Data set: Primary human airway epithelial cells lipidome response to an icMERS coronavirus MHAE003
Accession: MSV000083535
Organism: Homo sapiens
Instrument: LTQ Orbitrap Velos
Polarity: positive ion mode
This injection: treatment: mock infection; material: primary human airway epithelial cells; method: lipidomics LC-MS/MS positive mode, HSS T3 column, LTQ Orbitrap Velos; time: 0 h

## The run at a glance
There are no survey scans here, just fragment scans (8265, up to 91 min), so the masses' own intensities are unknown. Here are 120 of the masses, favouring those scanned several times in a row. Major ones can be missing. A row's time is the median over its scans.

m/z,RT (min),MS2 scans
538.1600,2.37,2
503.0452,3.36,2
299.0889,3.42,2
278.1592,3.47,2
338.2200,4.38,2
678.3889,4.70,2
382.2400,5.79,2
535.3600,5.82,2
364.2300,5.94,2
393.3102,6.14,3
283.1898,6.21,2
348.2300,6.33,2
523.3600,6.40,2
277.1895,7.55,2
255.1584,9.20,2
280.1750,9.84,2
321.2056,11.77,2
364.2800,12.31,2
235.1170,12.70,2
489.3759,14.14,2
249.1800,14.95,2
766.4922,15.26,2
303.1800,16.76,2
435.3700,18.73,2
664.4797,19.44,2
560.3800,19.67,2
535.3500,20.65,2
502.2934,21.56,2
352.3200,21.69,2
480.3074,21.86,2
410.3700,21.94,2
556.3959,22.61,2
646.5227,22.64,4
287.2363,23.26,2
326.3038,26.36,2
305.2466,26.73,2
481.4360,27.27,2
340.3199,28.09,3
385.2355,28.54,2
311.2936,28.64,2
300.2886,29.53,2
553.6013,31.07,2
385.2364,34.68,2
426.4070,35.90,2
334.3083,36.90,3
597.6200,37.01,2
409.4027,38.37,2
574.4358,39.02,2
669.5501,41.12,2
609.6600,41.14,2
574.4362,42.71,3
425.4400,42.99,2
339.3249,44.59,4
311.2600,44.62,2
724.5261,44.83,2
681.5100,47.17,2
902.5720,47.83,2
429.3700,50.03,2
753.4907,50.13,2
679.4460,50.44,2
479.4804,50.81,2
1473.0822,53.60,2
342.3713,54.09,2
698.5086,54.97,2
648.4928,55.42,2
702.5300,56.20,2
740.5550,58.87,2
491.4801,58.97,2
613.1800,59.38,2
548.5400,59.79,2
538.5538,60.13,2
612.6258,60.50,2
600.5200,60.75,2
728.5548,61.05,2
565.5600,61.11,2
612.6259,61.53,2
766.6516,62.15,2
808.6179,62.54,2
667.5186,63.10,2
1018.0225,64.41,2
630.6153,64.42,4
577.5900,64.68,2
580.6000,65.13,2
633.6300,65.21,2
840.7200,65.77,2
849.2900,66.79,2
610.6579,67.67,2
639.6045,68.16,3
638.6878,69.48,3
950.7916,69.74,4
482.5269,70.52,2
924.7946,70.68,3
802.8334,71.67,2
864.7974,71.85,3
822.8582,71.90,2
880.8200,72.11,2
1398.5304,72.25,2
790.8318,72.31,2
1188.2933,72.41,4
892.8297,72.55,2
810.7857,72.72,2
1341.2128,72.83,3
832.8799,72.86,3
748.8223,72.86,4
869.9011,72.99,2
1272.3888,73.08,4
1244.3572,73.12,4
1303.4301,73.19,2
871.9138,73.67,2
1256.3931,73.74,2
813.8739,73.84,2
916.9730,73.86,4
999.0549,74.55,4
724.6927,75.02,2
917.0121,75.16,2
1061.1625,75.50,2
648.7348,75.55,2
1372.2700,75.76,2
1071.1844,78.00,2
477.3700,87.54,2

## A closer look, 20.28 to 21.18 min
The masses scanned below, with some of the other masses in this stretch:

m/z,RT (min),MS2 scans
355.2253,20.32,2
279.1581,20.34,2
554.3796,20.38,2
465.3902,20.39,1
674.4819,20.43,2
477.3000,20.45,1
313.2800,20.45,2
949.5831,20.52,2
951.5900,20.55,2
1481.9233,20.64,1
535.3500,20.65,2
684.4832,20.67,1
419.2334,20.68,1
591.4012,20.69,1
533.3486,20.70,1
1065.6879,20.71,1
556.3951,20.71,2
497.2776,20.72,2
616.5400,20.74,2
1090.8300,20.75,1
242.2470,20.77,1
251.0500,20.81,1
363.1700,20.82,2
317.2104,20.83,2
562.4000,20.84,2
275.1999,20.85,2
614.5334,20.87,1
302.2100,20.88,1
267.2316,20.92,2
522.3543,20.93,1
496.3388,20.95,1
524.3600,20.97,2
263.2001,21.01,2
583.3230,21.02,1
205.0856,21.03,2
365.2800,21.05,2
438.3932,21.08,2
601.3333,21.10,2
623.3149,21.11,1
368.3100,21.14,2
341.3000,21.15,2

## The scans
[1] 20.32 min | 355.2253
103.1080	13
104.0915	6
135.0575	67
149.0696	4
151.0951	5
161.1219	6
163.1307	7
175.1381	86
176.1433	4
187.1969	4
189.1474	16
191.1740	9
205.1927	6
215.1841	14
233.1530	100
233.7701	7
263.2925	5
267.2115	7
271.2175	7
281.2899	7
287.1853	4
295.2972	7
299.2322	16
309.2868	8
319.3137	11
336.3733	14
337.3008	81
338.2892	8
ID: Tentative composition C23H31O3+. Much of the strong signal is not assigned to this ion.

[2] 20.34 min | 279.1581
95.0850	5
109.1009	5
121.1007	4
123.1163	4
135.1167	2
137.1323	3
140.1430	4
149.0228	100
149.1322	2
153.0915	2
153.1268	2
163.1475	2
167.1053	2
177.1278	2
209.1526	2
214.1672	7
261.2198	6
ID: Ion C16H23O4+, likely [M+H]+ of C16H22O4; structure open. (p = 1.00). Likely class: Benzene and substituted derivatives.
Annotated peaks: 95.0850 = C7H11+; 109.1009 = C8H13+; 149.0228 = C8H5O3+
Ranked candidates for C16H22O4 [M+H]+: Dibutyl phthalate, CCCCOC(=O)c1ccccc1C(=O)OCCCC: 0.27; Diisobutyl phthalate, CC(C)COC(=O)c1ccccc1C(=O)OCC(C)C: 0.12; Octyl hydrogen phthalate, CCCCCCCCOC(=O)c1ccccc1C(=O)O: 0.08; MEHP, CCCCC(CC)COC(=O)c1ccccc1C(=O)O: 0.08; di-sec-butyl phthalate, CCC(C)OC(=O)c1ccccc1C(=O)OC(C)CC: 0.04; something else: 0.41

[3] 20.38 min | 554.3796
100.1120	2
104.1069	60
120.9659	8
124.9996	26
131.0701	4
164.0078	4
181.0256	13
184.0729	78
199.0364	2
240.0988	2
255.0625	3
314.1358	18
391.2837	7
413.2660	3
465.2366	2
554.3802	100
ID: Tentative composition C27H57NO8P+. (p = 0.80). Likely class: Glycerophospholipids.
Annotated peaks: 104.1069 = C5H14NO+; 124.9996 = C2H6O4P+; 131.0701 = C6H11O3+; 181.0256 = C5H10O5P+; 184.0729 = C5H15NO4P+; 314.1358 = C11H25NO7P+; 391.2837 = C24H39O4+; 554.3802 = C27H57NO8P+ (precursor)

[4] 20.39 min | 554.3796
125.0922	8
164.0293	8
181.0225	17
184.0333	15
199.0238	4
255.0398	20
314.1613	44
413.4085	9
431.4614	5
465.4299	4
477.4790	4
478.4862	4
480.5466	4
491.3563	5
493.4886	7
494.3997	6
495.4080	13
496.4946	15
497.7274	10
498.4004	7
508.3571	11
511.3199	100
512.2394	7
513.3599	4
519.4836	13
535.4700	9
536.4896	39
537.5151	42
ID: Tentative composition C27H57NO8P+. This scan alone may not settle the call.

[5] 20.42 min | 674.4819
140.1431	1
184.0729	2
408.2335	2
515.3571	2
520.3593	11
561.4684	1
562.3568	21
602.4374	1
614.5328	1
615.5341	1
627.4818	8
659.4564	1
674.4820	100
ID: Ranked ion formulas (unconfirmed): C36H68NO10+, score 0.19.

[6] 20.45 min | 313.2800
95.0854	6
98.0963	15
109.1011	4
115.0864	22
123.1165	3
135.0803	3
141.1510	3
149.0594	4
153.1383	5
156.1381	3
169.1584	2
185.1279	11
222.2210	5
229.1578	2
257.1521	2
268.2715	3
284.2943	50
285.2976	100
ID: Small ions: 98.0963 C6H12N+, 95.0854 C7H11+.

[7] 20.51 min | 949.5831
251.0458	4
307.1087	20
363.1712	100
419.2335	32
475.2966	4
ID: Tentative composition C56H87O8P2+. (p = 0.68).
Annotated peaks: 307.1087 = C16H20O4P+; 363.1712 = C20H28O4P+

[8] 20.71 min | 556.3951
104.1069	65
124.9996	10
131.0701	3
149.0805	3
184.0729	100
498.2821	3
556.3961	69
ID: Small ions: 104.1069 C5H14NO+. Ranked ion formulas (unconfirmed): C27H59NO8P+, score 0.27.

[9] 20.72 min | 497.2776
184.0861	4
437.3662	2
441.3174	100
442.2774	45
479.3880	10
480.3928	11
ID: Ion formula C28H43NaO4P+; adduct and structure open. This ion alone may not settle the call. Much of the strong signal is not assigned to this ion.

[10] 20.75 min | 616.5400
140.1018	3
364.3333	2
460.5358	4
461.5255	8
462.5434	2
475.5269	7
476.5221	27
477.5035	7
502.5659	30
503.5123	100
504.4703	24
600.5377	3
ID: Likely inorganic or metal-containing ion. This scan alone may not settle the call. (p = 0.78)

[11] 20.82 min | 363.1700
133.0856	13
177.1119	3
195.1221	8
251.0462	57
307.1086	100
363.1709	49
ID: Ion C20H28O4P+, likely [M+H]+ of C20H27O4P; structure open. (p = 0.70). Likely class: Organic phosphoric acids and derivatives.
Annotated peaks: 251.0462 = C12H12O4P+; 307.1086 = C16H20O4P+; 363.1709 = C20H28O4P+ (precursor)
Ranked candidates for C20H27O4P [M+H]+: bis(4-tert-butylphenyl) hydrogen phosphate, CC(C)(C)c1ccc(OP(=O)(O)Oc2ccc(C(C)(C)C)cc2)cc1: 0.28; bis(2-tert-butylphenyl) hydrogen phosphate, CC(C)(C)c1ccccc1OP(=O)(O)Oc1ccccc1C(C)(C)C: 0.08; something else: 0.64

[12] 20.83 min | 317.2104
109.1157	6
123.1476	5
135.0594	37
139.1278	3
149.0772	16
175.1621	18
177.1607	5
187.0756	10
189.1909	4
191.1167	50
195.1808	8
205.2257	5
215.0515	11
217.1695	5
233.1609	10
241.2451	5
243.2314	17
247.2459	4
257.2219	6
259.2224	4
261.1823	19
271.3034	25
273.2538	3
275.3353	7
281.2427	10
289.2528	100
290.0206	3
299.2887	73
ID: Ion formula C20H29O3+; adduct and structure open. This scan alone may not settle the call. Much of the strong signal is not assigned to this ion.

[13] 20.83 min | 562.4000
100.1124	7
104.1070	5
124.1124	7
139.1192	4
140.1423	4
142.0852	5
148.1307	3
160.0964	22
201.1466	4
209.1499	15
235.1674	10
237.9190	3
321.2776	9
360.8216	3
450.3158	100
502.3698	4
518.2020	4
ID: Small ions: 124.1124 C8H14N+, 104.1070 C5H14NO+, 100.1124 C6H14N+.

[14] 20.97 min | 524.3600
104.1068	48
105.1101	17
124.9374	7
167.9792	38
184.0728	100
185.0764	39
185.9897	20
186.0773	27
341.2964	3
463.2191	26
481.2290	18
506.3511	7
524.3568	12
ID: Ion formula C26H53NO7P+; adduct and structure open. What was isolated is the M+2 isotope of that ion.

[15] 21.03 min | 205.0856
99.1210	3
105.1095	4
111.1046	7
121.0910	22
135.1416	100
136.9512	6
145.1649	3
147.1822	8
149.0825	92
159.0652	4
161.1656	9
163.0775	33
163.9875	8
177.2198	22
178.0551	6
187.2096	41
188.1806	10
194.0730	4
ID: Ion formula C12H13O3+; adduct and structure open. This scan alone may not settle the call. Much of the strong signal is not assigned to this ion.

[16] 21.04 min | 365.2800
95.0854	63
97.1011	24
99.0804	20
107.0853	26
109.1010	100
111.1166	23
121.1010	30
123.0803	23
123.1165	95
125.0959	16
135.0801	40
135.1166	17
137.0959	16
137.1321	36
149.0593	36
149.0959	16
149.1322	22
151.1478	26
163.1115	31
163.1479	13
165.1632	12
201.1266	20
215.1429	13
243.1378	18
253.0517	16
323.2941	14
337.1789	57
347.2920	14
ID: Small ions: 165.1632 C12H21+, 163.1479 C12H19+, 151.1478 C11H19+, 149.1322 C11H17+, 137.1321 C10H17+, 135.1166 C10H15+, 123.1165 C9H15+, 121.1010 C9H13+, 111.1166 C8H15+, 109.1010 C8H13+, 107.0853 C8H11+, 97.1011 C7H13+, 95.0854 C7H11+. Ranked ion formulas (unconfirmed): C26H37O+, score 0.11.

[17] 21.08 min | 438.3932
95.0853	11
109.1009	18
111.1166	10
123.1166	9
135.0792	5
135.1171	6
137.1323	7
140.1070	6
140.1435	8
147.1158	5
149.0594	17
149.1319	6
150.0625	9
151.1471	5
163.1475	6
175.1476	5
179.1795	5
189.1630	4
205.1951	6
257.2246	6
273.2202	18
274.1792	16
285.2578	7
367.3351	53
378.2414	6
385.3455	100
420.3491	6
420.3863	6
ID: Tentative composition C27H52NO3+. (p = 0.78).
Annotated peaks: 95.0853 = C7H11+; 109.1009 = C8H13+; 111.1166 = C8H15+; 123.1166 = C9H15+; 135.0792 = C9H11O+; 135.1171 = C10H15+; 137.1323 = C10H17+; 147.1158 = C11H15+; 149.0594 = C9H9O2+; 149.1319 = C11H17+; 151.1471 = C11H19+; 163.1475 = C12H19+; 175.1476 = C13H19+; 179.1795 = C13H23+; 189.1630 = C14H21+; 205.1951 = C15H25+; 367.3351 = C27H43+; 385.3455 = C27H45O+
Ranked candidates for C27H48O3 [M+NH4]+: Cholestane-3,5,6-triol, CC(C)CCCC(C)C1CCC2C3CC(O)C4(O)CC(O)CCC4(C)C3CCC12C: 0.09; 5beta-cholestane-3alpha,7alpha,12alpha-triol, CC(C)CCCC(C)C1CCC2C3C(O)CC4CC(O)CCC4(C)C3CC(O)C12C: 0.04; something else: 0.87

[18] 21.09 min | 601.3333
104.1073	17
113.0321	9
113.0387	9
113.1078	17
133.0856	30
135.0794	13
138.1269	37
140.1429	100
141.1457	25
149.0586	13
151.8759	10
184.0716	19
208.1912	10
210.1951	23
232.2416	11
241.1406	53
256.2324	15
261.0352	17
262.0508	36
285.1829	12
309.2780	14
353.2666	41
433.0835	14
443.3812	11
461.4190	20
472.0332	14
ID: Ion formula C27H54O12P+; adduct and structure open. This ion alone may not settle the call.

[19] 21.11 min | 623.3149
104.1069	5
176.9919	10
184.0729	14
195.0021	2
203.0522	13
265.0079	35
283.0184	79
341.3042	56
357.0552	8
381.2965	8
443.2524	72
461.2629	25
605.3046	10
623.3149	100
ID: Probably LPI 18:0, C27H53O12P, as [M+Na]+. (p = 0.74).
Annotated peaks: 176.9919 = C3H7NaO5P+; 203.0522 = C6H12NaO6+; 265.0079 = C6H11NaO8P+; 283.0184 = C6H13NaO9P+; 341.3042 = C21H41O3+; 381.2965 = C21H42NaO4+; 443.2524 = C21H41NaO6P+; 461.2629 = C21H43NaO7P+; 605.3046 = C27H51NaO11P+; 623.3149 = C27H53NaO12P+ (precursor)

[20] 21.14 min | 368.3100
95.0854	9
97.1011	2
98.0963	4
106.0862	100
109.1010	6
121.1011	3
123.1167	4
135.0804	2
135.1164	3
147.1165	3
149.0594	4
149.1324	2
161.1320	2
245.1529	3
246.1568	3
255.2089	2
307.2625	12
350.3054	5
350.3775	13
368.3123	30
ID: Small ions: 109.1010 C8H13+, 106.0862 C4H12NO2+, 95.0854 C7H11+.

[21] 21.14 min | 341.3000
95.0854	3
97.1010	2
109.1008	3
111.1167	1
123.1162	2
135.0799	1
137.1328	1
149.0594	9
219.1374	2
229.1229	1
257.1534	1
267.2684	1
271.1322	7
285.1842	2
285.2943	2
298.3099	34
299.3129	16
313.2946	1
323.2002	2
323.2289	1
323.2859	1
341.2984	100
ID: Small ions: 109.1008 C8H13+, 95.0854 C7H11+.

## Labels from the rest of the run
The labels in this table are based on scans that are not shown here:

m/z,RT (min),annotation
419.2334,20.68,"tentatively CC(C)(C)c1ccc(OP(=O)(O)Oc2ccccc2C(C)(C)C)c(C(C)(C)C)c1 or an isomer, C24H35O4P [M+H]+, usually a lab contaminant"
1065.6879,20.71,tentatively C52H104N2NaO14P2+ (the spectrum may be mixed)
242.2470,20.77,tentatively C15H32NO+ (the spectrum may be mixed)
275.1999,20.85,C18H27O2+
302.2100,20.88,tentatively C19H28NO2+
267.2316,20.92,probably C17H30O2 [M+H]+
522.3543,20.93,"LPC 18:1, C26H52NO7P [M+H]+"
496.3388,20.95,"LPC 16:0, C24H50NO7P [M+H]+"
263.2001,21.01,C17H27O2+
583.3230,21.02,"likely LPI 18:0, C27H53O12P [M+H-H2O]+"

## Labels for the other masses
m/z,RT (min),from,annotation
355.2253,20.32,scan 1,tentatively C23H31O3+ (the spectrum may be mixed)
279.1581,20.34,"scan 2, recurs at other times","probably C16H22O4 [M+H]+ (perhaps background, or a peak's tail)"
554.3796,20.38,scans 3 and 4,tentatively C27H57NO8P+
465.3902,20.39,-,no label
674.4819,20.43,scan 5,no label
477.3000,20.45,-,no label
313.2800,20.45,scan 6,no label
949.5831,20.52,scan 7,tentatively C56H87O8P2+
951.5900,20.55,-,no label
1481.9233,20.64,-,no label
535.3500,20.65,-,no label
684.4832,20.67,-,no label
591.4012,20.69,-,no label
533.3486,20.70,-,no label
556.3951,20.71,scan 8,no label
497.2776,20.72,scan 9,probably C28H43NaO4P+ (the spectrum may be mixed)
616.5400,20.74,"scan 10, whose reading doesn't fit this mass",no label
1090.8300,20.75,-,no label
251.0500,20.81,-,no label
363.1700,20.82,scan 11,probably C20H27O4P [M+H]+
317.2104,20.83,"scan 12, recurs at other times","probably C20H29O3+ (the spectrum may be mixed) (perhaps background, or a peak's tail)"
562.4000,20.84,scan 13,no label
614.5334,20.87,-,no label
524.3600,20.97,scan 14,perhaps an isotope peak of C26H53NO7P+
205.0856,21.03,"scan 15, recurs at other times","probably C12H13O3+ (the spectrum may be mixed) (perhaps background, or a peak's tail)"
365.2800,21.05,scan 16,no label
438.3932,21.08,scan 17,tentatively C27H52NO3+
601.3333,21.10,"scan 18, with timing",probably [M+H]+ of the molecule that gives 623.3149 (likely LPI 18:0)
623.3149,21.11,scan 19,"likely LPI 18:0, C27H53O12P [M+Na]+"
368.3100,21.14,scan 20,no label
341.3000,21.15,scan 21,no label

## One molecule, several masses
- At 21.11 min, 2 masses probably come from one molecule, likely LPI 18:0 (C27H53O12P): 623.3149 [M+Na]+ and 601.3333 [M+H]+.